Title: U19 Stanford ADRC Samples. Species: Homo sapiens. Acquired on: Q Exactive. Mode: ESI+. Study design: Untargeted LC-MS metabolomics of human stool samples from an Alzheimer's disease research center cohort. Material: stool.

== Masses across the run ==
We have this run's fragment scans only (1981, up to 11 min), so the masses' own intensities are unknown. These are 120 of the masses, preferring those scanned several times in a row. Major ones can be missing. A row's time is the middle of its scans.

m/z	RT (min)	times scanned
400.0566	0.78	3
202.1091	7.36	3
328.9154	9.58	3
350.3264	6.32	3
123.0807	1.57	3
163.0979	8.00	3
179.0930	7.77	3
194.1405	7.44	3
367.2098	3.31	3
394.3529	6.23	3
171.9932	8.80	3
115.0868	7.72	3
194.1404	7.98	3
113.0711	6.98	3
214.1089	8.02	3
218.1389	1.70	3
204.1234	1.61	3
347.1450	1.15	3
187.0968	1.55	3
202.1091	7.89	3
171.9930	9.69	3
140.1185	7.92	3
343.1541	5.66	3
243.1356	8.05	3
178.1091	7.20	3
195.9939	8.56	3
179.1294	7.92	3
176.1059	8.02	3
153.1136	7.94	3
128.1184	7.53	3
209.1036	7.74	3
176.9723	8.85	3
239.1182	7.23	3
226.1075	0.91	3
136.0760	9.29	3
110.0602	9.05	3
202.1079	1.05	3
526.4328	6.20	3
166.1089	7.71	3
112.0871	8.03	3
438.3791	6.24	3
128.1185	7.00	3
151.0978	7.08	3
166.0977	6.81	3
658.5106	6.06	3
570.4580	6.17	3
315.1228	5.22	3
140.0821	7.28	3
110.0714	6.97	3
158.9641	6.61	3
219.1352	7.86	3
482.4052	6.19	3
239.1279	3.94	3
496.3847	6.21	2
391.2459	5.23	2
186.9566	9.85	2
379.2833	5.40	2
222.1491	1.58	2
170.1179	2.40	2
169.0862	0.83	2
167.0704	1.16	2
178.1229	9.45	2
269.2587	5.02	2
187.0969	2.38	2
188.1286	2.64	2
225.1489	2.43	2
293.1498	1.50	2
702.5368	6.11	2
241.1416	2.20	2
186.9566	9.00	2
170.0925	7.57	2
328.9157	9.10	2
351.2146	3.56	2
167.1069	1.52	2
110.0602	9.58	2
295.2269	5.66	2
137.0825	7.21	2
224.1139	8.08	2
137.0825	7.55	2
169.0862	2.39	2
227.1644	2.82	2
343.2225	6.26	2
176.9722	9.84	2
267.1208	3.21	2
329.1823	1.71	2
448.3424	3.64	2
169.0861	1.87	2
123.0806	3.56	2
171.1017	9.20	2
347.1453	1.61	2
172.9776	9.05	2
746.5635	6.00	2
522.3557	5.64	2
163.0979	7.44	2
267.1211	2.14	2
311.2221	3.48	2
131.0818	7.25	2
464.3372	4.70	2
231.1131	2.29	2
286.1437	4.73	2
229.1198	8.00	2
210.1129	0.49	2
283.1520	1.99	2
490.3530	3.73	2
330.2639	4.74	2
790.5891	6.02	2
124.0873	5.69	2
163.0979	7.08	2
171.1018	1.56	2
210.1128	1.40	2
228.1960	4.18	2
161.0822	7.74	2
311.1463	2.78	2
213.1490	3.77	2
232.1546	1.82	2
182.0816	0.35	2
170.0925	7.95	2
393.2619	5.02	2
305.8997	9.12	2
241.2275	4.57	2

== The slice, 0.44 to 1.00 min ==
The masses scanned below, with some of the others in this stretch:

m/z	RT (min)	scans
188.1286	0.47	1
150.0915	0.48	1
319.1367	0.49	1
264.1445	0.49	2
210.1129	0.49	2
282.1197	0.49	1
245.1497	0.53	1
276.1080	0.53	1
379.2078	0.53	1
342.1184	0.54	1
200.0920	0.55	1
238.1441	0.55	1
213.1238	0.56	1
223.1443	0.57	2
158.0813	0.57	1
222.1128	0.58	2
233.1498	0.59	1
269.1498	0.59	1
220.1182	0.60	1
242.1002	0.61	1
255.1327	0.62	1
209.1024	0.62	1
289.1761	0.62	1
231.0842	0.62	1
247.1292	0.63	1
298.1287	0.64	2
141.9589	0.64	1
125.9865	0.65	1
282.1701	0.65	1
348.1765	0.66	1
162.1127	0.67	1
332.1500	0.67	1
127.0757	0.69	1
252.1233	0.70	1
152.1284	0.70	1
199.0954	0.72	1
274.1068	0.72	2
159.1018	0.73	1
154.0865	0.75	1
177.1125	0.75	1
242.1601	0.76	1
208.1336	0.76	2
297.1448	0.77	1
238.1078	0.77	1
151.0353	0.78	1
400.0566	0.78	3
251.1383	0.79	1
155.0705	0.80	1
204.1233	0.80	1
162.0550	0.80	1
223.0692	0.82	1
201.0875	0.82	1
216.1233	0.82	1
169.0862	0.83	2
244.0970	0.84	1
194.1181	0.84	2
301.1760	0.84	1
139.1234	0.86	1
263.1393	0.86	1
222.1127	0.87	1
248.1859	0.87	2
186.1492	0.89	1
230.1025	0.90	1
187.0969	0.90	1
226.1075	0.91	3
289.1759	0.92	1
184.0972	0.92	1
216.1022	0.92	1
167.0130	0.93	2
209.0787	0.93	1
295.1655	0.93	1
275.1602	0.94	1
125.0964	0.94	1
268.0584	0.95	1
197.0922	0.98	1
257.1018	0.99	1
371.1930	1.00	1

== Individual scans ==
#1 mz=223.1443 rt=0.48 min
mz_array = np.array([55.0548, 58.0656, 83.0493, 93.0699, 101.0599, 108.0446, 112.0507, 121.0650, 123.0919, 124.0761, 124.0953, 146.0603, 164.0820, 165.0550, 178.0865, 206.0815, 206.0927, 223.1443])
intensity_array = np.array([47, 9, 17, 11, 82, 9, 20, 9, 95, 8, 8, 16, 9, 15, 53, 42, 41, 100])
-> The ion is C12H19N2O2+.
Fragment ions: 223.1443 C12H19N2O2+ precursor; 178.0865 C10H12NO2+ (C2H7N lost); 146.0603 C9H8NO+; 124.0761 C7H10NO+ (C5H9NO lost); 123.0919 C7H11N2+; 121.0650 C8H9O+; 108.0446 C6H6NO+; 101.0599 C5H9O2+; 93.0699 C7H9+; 83.0493 C5H7O+; 58.0656 C3H8N+; 55.0548 C4H7+

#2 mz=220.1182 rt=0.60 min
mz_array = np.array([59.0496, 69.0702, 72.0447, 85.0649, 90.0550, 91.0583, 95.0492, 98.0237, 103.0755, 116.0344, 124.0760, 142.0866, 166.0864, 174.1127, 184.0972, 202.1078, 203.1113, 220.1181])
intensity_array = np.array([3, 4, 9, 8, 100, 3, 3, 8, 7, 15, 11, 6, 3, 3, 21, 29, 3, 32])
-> C9H17NO5, seen as [M+H]+. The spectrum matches pantothenic acid, CC(C)(CO)C(O)C(=O)NCCC(=O)O (MSI level 2). A positional isomer or stereoisomer could give the same spectrum. Compound class: Organooxygen compounds.
Fragment ions: 220.1181 C9H18NO5+ precursor; 202.1078 C9H16NO4+ (H2O lost); 184.0972 C9H14NO3+ (2 H2O lost); 174.1127 C8H16NO3+ (CH2O2 lost); 166.0864 C9H12NO2+ (3 H2O lost); 142.0866 C7H12NO2+ (C2H6O3 lost); 124.0760 C7H10NO+; 116.0344 C4H6NO3+ (*C(=O)NCCC(=O)O); 103.0755 C5H11O2+ (*C(O)C(C)(C)CO); 98.0237 C4H4NO2+; 95.0492 C6H7O+; 90.0550 C3H8NO2+; 85.0649 C5H9O+; 72.0447 C3H6NO+; 69.0702 C5H9+; 59.0496 C3H7O+

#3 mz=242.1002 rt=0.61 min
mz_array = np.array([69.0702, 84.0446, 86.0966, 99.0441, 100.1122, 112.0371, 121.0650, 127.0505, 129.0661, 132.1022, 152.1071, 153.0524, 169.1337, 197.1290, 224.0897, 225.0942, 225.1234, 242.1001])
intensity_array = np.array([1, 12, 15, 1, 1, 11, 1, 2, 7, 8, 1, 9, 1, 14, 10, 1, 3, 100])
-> Appears at about the same time as scan 2, and together they fit one molecule, C9H17NO5, as [M+H]+ there and [M+Na]+ here. Tentatively pantothenic acid, CC(C)(CO)C(O)C(=O)NCCC(=O)O (C9H17NO5, [M+Na]+).
Chance of each structure for C9H17NO5 [M+Na]+: pantothenic acid, CC(C)(CO)C(O)C(=O)NCCC(=O)O, p=0.60; none of these, p=0.40
Fragment ions: 242.1001 C9H17NNaO5+ precursor; 224.0897 C9H15NNaO4+ (H2O lost); 153.0524 C6H10NaO3+ (C3H7NO2 lost); 132.1022 C6H14NO2+; 121.0650 C8H9O+; 112.0371 C3H7NNaO2+; 100.1122 C6H14N+; 99.0441 C5H7O2+; 86.0966 C5H12N+; 84.0446 C4H6NO+; 69.0702 C5H9+

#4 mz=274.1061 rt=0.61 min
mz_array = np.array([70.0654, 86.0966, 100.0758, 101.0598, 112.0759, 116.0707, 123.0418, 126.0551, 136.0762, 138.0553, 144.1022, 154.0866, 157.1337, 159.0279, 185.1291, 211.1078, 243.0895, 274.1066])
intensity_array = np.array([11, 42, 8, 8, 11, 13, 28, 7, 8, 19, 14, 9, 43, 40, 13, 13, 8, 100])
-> Best ion formula, uncertain: C13H17NNaO4+. Another ion of the same compound would help confirm this.
Fragment ions: 274.1066 C13H17NNaO4+ precursor; 154.0866 C8H12NO2+; 144.1022 C7H14NO2+; 138.0553 C7H8NO2+; 136.0762 C8H10NO+; 126.0551 C6H8NO2+; 123.0418 C5H8NaO2+; 116.0707 C5H10NO2+; 112.0759 C6H10NO+; 101.0598 C5H9O2+; 100.0758 C5H10NO+; 86.0966 C5H12N+; 70.0654 C4H8N+

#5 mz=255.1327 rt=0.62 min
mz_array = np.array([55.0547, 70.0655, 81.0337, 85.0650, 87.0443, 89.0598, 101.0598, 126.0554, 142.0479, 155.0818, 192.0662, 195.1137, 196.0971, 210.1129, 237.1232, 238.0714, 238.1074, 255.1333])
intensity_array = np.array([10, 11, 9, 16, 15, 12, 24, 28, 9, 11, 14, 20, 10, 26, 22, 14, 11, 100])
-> Best ion formula, uncertain: C12H19N2O4+. This scan alone may not settle the call.
Fragment ions: 255.1333 C12H19N2O4+ precursor; 238.1074 C12H16NO4+ (NH3 lost); 237.1232 C12H17N2O3+ (H2O lost); 210.1129 C11H16NO3+ (CH3NO lost); 196.0971 C10H14NO3+ (C2H5NO lost); 195.1137 C10H15N2O2+ (C2H4O2 lost); 192.0662 C10H10NO3+; 155.0818 C7H11N2O2+; 126.0554 C6H8NO2+; 101.0598 C5H9O2+; 89.0598 C4H9O2+; 87.0443 C4H7O2+; 85.0650 C5H9O+; 81.0337 C5H5O+; 70.0655 C4H8N+; 55.0547 C4H7+

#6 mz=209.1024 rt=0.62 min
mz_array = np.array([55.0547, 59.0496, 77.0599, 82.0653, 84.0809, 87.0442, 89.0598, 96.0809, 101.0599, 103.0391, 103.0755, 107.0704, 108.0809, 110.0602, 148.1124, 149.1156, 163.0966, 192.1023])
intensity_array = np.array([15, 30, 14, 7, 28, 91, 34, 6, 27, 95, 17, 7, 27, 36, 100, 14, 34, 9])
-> Mass differences fit CH2O2 to 163.0966, C5H8O4 to 77.0599. Fragments with one fitting formula: 110.0602 C6H8NO+, 108.0809 C7H10N+, 107.0704 C4H11O3+, 103.0755 C5H11O2+, 103.0391 C4H7O3+, 101.0599 C5H9O2+, 96.0809 C6H10N+, 89.0598 C4H9O2+, 87.0442 C4H7O2+, 84.0809 C5H10N+, 82.0653 C5H8N+, 77.0599 C3H9O2+, 59.0496 C3H7O+, 55.0547 C4H7+. Commonly read as 89.0598 (polyethylene glycol unit), 84.0809 (lysine or pipecolate immonium), though other structures fit.

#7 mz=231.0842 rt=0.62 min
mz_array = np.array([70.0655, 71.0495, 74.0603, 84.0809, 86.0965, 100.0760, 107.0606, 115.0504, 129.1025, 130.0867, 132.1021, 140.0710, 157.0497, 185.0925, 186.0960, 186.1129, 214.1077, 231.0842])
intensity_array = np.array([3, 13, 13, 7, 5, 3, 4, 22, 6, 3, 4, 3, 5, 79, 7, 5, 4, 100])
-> Best ion formula, uncertain: C8H16NaO6+. This spectrum alone may not be enough to confirm it.

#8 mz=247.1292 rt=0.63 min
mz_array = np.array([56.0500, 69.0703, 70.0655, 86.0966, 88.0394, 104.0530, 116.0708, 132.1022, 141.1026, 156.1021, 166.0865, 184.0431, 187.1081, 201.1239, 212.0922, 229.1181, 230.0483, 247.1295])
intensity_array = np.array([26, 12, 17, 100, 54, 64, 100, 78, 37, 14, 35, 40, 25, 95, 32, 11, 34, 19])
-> [M+H]+ of C10H18N2O5; a weak lead is Asp-Ile, CCC(C)C(NC(=O)C(N)CC(=O)O)C(=O)O or something close to it. Likely class: Carboxylic acids and derivatives.
Fragment ions: 247.1295 C10H19N2O5+ precursor; 229.1181 C10H17N2O4+ (H2O lost); 212.0922 C10H14NO4+ (H2O + NH3 lost); 201.1239 C9H17N2O3+ (CH2O2 lost); 187.1081 C8H15N2O3+ (C2H4O2 lost); 166.0865 C9H12NO2+; 156.1021 C8H14NO2+ (C2H5NO3 lost); 141.1026 C7H13N2O+; 132.1022 C6H14NO2+; 116.0708 C5H10NO2+; 88.0394 C3H6NO2+; 86.0966 C5H12N+; 70.0655 C4H8N+; 69.0703 C5H9+; 56.0500 C3H6N+

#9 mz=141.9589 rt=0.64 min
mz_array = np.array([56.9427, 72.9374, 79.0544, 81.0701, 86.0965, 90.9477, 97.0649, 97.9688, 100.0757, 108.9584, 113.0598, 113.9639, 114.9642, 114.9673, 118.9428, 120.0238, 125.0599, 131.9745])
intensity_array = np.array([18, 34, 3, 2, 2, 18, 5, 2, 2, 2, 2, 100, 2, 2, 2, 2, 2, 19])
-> Likely inorganic or metal-containing ion.

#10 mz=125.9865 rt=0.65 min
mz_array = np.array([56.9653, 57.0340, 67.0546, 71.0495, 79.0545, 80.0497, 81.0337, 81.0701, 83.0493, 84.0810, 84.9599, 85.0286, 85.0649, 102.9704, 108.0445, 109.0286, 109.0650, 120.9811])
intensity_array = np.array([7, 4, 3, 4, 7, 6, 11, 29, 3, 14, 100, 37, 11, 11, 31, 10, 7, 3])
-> Likely calcium adduct ion: CaC3H4NO2+.

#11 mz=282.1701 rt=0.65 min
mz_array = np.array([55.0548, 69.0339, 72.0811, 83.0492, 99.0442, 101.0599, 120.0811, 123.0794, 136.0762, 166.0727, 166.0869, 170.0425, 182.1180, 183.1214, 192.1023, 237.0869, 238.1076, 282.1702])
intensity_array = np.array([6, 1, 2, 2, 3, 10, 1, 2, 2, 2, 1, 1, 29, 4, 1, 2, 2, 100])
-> Best ion formula, uncertain: C15H24NO4+. This spectrum alone may not be enough to confirm it.
Fragment ions: 282.1702 C15H24NO4+ precursor; 238.1076 C12H16NO4+ (C3H8 lost); 192.1023 C11H14NO2+ (C4H10O2 lost); 182.1180 C10H16NO2+; 166.0869 C9H12NO2+; 101.0599 C5H9O2+; 99.0442 C5H7O2+; 83.0492 C5H7O+; 69.0339 C4H5O+; 55.0548 C4H7+

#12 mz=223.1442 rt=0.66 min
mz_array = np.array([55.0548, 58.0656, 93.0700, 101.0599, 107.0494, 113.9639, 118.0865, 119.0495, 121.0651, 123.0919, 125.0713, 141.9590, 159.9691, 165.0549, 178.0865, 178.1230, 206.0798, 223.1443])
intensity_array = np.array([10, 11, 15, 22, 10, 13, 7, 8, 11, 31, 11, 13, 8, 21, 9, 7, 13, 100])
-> Best ion formula, uncertain: C12H19N2O2+.
Fragment ions: 223.1443 C12H19N2O2+ precursor; 178.1230 C11H16NO+ (CH3NO lost); 178.0865 C10H12NO2+ (C2H7N lost); 125.0713 C6H9N2O+ (C6H10O lost); 123.0919 C7H11N2+; 121.0651 C8H9O+; 119.0495 C8H7O+; 118.0865 C5H12NO2+; 107.0494 C7H7O+; 101.0599 C5H9O2+; 93.0700 C7H9+; 58.0656 C3H8N+; 55.0548 C4H7+

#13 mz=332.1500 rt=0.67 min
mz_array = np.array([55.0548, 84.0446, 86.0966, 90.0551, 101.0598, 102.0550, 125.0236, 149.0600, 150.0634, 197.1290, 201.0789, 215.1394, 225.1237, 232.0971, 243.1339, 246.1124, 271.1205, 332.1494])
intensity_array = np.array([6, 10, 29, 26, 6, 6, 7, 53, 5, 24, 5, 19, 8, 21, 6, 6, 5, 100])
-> Best ion formula, uncertain: C18H22NO5+.
Chance of each structure for C18H18O5 [M+NH4]+: Diethylene glycol dibenzoate, O=C(OCCOCCOC(=O)c1ccccc1)c1ccccc1, p=0.12; none of these, p=0.88
Fragment ions: 332.1494 C18H22NO5+ precursor; 271.1205 C16H17NO3+•; 246.1124 C14H16NO3+ (C4H6O2 lost); 232.0971 C13H14NO3+; 149.0600 C9H9O2+; 125.0236 C6H5O3+; 102.0550 C4H8NO2+; 101.0598 C5H9O2+; 90.0551 C3H8NO2+; 86.0966 C5H12N+; 84.0446 C4H6NO+; 55.0548 C4H7+

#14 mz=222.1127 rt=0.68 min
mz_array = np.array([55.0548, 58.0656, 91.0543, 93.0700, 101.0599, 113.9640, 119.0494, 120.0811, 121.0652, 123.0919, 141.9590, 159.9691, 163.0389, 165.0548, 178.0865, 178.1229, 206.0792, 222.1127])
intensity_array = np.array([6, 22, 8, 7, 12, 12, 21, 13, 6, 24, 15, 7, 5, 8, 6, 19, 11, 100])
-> Likely formula C12H15NO3 ([M+H]+, ion C12H16NO3+).
Fragment ions: 222.1127 C12H16NO3+ precursor; 178.1229 C11H16NO+ (CO2 lost); 178.0865 C10H12NO2+ (C2H4O lost); 165.0548 C9H9O3+ (C3H7N lost); 163.0389 C9H7O3+ (C3H9N lost); 121.0652 C8H9O+; 120.0811 C8H10N+; 119.0494 C8H7O+; 101.0599 C5H9O2+; 93.0700 C7H9+; 91.0543 C7H7+; 58.0656 C3H8N+; 55.0548 C4H7+

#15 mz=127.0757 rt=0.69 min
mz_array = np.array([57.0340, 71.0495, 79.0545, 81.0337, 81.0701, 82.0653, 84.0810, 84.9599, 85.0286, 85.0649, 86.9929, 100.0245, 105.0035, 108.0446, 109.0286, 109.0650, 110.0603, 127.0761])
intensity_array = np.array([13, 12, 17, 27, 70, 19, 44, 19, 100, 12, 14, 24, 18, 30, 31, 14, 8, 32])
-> Mass differences fit H2O to 109.0650, C3H6 to 85.0286, CH2O2 to 81.0701, C2H6O to 81.0337. Fragments with one fitting formula: 109.0650 C7H9O+, 85.0649 C5H9O+, 85.0286 C4H5O2+, 82.0653 C5H8N+, 81.0701 C6H9+, 81.0337 C5H5O+, 79.0545 C6H7+, 71.0495 C4H7O+, 57.0340 C3H5O+.

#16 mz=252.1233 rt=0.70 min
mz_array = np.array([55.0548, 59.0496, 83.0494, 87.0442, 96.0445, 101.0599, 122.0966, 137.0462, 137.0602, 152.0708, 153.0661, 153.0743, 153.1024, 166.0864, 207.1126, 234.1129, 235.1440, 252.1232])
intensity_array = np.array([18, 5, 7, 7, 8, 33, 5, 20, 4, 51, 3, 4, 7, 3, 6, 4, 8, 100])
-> The ion is C13H18NO4+.
Fragment ions: 252.1232 C13H18NO4+ precursor; 234.1129 C13H16NO3+ (H2O lost); 166.0864 C9H12NO2+ (C4H6O2 lost); 152.0708 C8H10NO2+; 137.0602 C8H9O2+; 122.0966 C8H12N+; 101.0599 C5H9O2+; 96.0445 C5H6NO+; 87.0442 C4H7O2+; 83.0494 C5H7O+; 59.0496 C3H7O+; 55.0548 C4H7+

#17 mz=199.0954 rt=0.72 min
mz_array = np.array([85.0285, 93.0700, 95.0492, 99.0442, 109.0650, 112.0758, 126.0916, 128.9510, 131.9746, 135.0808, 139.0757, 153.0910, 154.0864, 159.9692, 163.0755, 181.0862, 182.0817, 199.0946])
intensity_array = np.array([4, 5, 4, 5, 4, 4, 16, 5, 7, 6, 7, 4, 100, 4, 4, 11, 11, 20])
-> Fragments with one fitting formula: 154.0864 C8H12NO2+, 135.0808 C9H11O+, 126.0916 C7H12NO+.

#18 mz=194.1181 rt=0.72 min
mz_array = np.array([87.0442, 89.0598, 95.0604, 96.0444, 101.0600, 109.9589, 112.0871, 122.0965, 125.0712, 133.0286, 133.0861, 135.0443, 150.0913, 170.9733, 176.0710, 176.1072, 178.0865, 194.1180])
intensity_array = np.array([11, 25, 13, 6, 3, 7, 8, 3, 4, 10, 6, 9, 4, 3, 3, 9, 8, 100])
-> Best ion formula, uncertain: C11H16NO2+.
Fragment ions: 194.1180 C11H16NO2+ precursor; 178.0865 C10H12NO2+ (CH4 lost); 176.1072 C11H14NO+ (H2O lost); 150.0913 C9H12NO+ (C2H4O lost); 135.0443 C8H7O2+ (C3H9N lost); 122.0965 C8H12N+ (C3H4O2 lost); 101.0600 C5H9O2+ (C6H7N lost); 96.0444 C5H6NO+ (C6H10O lost); 87.0442 C4H7O2+

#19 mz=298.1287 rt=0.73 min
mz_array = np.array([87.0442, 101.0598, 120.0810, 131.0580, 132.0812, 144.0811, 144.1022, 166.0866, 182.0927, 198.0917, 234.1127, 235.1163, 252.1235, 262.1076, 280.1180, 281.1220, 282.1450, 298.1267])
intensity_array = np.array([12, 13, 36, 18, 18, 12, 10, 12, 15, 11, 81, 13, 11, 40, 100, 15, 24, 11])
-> Likely formula C14H19NO6 ([M+H]+, ion C14H20NO6+). Likely class: Carboxylic acids and derivatives.
Chance of each structure for C14H19NO6 [M+H]+: O=C(O)C(Cc1ccccc1)NCC1(O)OCC(O)C1O, p=0.24; O=C(O)C(Cc1ccccc1)NCC(=O)C(O)C(O)CO, p=0.19; none of these, p=0.57
Fragment ions: 298.1267 C14H20NO6+ precursor; 280.1180 C14H18NO5+ (H2O lost); 262.1076 C14H16NO4+ (2 H2O lost); 252.1235 C13H18NO4+ (CH2O2 lost); 234.1127 C13H16NO3+ (CH2O2 + H2O lost); 198.0917 C13H12NO+; 166.0866 C9H12NO2+; 144.1022 C7H14NO2+; 144.0811 C10H10N+; 132.0812 C9H10N+; 120.0810 C8H10N+; 101.0598 C5H9O2+; 87.0442 C4H7O2+

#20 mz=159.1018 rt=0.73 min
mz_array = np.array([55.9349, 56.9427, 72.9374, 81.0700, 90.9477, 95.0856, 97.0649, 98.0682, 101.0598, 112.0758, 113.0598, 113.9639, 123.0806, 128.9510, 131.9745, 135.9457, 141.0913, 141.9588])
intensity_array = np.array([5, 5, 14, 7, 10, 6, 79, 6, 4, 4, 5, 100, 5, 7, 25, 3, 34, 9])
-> Likely formula C8H14O3 ([M+H]+, ion C8H15O3+). Some main peaks are unassigned, so the spectrum may be mixed.

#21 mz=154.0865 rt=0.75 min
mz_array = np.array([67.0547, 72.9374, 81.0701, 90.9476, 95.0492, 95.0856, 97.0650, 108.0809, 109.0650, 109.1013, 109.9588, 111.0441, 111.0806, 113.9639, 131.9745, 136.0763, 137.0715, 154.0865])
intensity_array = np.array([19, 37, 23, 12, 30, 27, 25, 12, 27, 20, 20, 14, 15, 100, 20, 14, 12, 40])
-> The ion is C8H12NO2+.
Fragment ions: 154.0865 C8H12NO2+ precursor; 136.0763 C8H10NO+ (H2O lost); 111.0806 C7H11O+ (HNCO lost); 111.0441 C6H7O2+ (C2H5N lost); 109.0650 C7H9O+ (CH3NO lost); 108.0809 C7H10N+ (CH2O2 lost); 97.0650 C6H9O+ (C2H3NO lost); 95.0856 C7H11+ (CHNO2 lost); 95.0492 C6H7O+ (C2H5NO lost); 81.0701 C6H9+ (C2H3NO2 lost); 67.0547 C5H7+ (C3H5NO2 lost)

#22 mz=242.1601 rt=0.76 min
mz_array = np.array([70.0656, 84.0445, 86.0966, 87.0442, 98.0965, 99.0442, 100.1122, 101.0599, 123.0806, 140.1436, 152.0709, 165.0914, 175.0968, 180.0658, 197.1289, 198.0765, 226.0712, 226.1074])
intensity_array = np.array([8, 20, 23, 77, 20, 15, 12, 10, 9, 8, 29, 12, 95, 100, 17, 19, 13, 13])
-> Best ion formula, uncertain: C9H24NO6+. This scan alone may not settle the call.
Fragment ions: 175.0968 C8H15O4+; 123.0806 C8H11O+; 101.0599 C5H9O2+; 99.0442 C5H7O2+; 87.0442 C4H7O2+

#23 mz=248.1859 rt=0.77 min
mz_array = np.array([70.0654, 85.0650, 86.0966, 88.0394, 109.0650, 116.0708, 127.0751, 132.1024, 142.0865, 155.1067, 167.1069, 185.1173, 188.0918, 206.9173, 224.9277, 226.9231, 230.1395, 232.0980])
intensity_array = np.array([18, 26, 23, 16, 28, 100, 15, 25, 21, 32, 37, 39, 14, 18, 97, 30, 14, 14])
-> Best ion formula, uncertain: C12H26NO4+.
Fragment ions: 185.1173 C10H17O3+; 167.1069 C10H15O2+; 155.1067 C9H15O2+; 127.0751 C7H11O2+; 109.0650 C7H9O+; 85.0650 C5H9O+

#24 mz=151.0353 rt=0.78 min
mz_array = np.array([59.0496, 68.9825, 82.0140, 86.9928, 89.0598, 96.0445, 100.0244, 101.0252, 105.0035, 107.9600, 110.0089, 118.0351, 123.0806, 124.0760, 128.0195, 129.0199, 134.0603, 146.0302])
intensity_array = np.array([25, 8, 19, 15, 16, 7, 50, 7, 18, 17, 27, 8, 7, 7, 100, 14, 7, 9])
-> Likely magnesium adduct ion: MgC5H7N2O2+.

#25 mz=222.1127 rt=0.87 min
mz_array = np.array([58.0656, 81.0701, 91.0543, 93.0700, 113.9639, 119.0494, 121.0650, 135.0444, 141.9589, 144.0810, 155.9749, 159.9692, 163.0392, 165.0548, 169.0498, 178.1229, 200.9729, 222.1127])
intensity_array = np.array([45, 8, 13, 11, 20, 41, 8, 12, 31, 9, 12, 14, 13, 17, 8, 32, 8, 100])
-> The ion is C12H16NO3+.
Fragment ions: 222.1127 C12H16NO3+ precursor; 178.1229 C11H16NO+ (CO2 lost); 165.0548 C9H9O3+ (C3H7N lost); 163.0392 C9H7O3+ (C3H9N lost); 144.0810 C10H10N+ (C2H6O3 lost); 135.0444 C8H7O2+ (C4H9NO lost); 121.0650 C8H9O+; 119.0494 C8H7O+; 93.0700 C7H9+; 91.0543 C7H7+; 81.0701 C6H9+; 58.0656 C3H8N+

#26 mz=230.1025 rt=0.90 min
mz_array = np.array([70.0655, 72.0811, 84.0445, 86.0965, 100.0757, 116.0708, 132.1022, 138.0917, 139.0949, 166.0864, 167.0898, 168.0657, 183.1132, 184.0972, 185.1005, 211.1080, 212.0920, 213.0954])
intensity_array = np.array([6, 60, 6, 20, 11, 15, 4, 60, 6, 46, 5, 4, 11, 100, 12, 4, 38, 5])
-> The ion is C10H16NO5+. Likely class: Carboxylic acids and derivatives.
Fragment ions: 212.0920 C10H14NO4+ (H2O lost); 184.0972 C9H14NO3+ (CH2O2 lost); 166.0864 C9H12NO2+ (CH2O2 + H2O lost); 138.0917 C8H12NO+ (C2H4O4 lost); 132.1022 C6H14NO2+ (C4H2O3 lost); 116.0708 C5H10NO2+; 100.0757 C5H10NO+; 86.0965 C5H12N+; 84.0445 C4H6NO+; 72.0811 C4H10N+; 70.0655 C4H8N+

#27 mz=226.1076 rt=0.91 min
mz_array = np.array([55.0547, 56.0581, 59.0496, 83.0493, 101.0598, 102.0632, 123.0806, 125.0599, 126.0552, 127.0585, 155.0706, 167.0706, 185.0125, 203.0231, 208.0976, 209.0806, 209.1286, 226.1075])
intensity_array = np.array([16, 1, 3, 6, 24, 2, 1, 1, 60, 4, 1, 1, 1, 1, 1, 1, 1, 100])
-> Best ion formula, uncertain: C11H16NO4+.
Chance of each structure for C11H15NO4 [M+H]+: 5-(3-hydroxy-2-methyl-4-oxo-1-pyridinyl)pentanoic acid, Cc1c(O)c(=O)ccn1CCCCC(=O)O, p=0.35; none of these, p=0.65
Fragment ions: 226.1075 C11H16NO4+ precursor; 126.0552 C6H8NO2+; 101.0598 C5H9O2+; 83.0493 C5H7O+; 59.0496 C3H7O+; 55.0547 C4H7+

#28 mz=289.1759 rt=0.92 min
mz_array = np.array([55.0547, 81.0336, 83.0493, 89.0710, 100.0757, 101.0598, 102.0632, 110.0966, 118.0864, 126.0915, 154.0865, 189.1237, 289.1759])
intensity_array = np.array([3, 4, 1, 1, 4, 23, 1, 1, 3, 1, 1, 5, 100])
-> The ion is C13H25N2O5+.
Fragment ions: 289.1759 C13H25N2O5+ precursor; 189.1237 C8H17N2O3+; 118.0864 C5H12NO2+; 101.0598 C5H9O2+; 100.0757 C5H10NO+; 83.0493 C5H7O+; 81.0336 C5H5O+; 55.0547 C4H7+

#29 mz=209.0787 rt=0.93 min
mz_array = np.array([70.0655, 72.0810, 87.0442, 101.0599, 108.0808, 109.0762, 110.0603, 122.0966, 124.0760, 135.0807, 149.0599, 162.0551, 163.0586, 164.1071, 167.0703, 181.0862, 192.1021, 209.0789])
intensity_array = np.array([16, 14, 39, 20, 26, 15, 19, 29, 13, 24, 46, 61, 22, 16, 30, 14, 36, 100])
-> Fragments with one fitting formula: 101.0599 C5H9O2+, 87.0442 C4H7O2+, 72.0810 C4H10N+, 70.0655 C4H8N+. Commonly read as 70.0655 (proline immonium), though other structures fit.

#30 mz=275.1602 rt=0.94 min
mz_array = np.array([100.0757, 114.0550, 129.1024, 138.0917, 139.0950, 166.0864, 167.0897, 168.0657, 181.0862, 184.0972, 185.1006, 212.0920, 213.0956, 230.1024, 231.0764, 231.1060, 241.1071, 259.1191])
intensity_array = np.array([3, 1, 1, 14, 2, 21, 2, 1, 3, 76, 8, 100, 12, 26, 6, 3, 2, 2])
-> Best ion formula, uncertain: C12H23N2O5+.
Fragment ions: 230.1024 C10H16NO5+ (C2H7N lost); 212.0920 C10H14NO4+; 184.0972 C9H14NO3+ (C3H9NO2 lost); 166.0864 C9H12NO2+; 138.0917 C8H12NO+

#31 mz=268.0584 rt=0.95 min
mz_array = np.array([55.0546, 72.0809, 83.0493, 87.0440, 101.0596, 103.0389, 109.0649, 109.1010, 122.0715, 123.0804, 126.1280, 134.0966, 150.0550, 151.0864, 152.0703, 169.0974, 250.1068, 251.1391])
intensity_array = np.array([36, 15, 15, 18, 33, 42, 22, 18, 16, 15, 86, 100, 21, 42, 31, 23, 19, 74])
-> Fragments with one fitting formula: 122.0715 C6H8N3+, 109.0649 C7H9O+, 103.0389 C4H7O3+, 87.0440 C4H7O2+, 83.0493 C5H7O+, 72.0809 C4H10N+, 55.0546 C4H7+.

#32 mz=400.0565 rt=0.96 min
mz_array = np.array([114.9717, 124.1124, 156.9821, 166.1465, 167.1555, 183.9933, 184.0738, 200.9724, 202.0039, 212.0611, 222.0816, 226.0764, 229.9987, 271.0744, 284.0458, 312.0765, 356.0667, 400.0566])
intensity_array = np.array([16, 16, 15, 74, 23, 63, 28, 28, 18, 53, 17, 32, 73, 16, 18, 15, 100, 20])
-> Likely iron adduct ion: FeC14H20N2O8+.

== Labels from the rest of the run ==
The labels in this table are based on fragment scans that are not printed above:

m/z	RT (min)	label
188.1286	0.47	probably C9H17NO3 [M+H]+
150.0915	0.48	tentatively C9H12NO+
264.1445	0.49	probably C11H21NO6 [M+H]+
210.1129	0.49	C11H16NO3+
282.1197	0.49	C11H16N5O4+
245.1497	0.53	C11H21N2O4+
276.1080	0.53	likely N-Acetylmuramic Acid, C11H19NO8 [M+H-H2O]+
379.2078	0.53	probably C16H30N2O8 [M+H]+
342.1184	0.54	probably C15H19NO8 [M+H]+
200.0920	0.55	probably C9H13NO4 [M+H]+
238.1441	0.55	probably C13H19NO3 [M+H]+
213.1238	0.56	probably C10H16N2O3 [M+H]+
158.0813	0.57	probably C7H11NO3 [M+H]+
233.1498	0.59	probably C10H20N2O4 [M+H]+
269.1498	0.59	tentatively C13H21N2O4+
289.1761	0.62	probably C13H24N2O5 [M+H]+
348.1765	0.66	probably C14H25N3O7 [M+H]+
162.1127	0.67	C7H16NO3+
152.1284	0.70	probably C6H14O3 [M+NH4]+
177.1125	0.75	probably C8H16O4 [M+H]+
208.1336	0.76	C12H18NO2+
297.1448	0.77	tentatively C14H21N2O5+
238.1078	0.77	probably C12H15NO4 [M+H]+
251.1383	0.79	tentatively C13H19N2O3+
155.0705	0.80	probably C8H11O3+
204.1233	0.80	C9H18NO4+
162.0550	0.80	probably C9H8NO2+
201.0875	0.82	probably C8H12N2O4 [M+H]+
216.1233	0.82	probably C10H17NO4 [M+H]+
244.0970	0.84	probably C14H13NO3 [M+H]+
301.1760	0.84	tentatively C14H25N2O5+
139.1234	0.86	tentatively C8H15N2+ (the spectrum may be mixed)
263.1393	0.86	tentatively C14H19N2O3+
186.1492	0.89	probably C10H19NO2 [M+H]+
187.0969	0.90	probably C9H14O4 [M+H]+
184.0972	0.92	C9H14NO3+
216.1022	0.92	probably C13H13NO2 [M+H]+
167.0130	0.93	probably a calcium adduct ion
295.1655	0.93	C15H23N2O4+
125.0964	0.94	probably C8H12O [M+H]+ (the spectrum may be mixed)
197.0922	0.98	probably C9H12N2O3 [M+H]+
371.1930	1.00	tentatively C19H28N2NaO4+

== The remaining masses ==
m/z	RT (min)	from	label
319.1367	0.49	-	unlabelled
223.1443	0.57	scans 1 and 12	C12H19N2O2+
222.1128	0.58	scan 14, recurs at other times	probably C12H15NO3 [M+H]+ (perhaps background, or a peak's tail)
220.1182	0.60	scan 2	putatively pantothenic acid, C9H17NO5 [M+H]+
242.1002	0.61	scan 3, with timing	probably [M+Na]+ of the molecule that gives 220.1182 (putatively pantothenic acid)
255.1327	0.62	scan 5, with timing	tentatively C12H19N2O4+, though it may just be [M+Na]+ of the molecule that gives 233.1498 (C10H20N2O4)
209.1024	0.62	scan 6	unlabelled
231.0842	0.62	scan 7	tentatively C8H16NaO6+
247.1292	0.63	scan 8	tentatively Asp-Ile or an isomer, C10H18N2O5 [M+H]+
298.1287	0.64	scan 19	probably C14H19NO6 [M+H]+
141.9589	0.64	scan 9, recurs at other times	probably an inorganic or metal-containing ion (perhaps background, or a peak's tail)
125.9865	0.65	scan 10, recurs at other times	probably a calcium adduct ion (perhaps background, or a peak's tail)
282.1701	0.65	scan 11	tentatively C15H24NO4+
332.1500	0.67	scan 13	tentatively C18H22NO5+
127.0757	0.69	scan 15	unlabelled
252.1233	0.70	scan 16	C13H18NO4+
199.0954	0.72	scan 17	unlabelled
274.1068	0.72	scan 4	tentatively C13H17NNaO4+
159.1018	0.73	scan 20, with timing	probably [M+H-H2O]+ of the molecule that gives 177.1125 (C8H16O4)
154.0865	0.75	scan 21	C8H12NO2+
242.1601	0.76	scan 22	tentatively C9H24NO6+
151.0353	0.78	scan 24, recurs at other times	probably a magnesium adduct ion (perhaps background, or a peak's tail)
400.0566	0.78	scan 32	probably an iron adduct ion
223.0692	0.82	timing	probably [M+Na]+ of the molecule that gives 201.0875 (C8H12N2O4)
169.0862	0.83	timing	probably [M+H-H2O]+ of the molecule that gives 187.0969 (C9H14O4)
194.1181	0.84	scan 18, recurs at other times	tentatively C11H16NO2+ (perhaps background, or a peak's tail)
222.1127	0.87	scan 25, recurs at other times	C12H16NO3+ (perhaps background, or a peak's tail)
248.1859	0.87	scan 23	tentatively C12H26NO4+
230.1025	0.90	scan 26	C10H16NO5+
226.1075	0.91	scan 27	tentatively C11H16NO4+
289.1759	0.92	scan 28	C13H25N2O5+
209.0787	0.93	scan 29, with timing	probably [M+Na]+ of the molecule that gives 187.0969 (C9H14O4)
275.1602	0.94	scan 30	tentatively C12H23N2O5+
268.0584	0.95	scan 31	unlabelled
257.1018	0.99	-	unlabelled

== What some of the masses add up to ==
- At 0.60 min, 2 masses probably come from one molecule, putatively pantothenic acid (C9H17NO5): 220.1182 [M+H]+ and 242.1002 [M+Na]+.
- At 0.75 min, 2 masses probably come from one molecule, C8H16O4: 177.1125 [M+H]+ and 159.1018 [M+H-H2O]+.
- At 0.82 min, 2 masses probably come from one molecule, C8H12N2O4: 201.0875 [M+H]+ and 223.0692 [M+Na]+.
- At 0.90 min, 3 masses probably come from one molecule, C9H14O4: 187.0969 [M+H]+, 209.0787 [M+Na]+ and 169.0862 [M+H-H2O]+.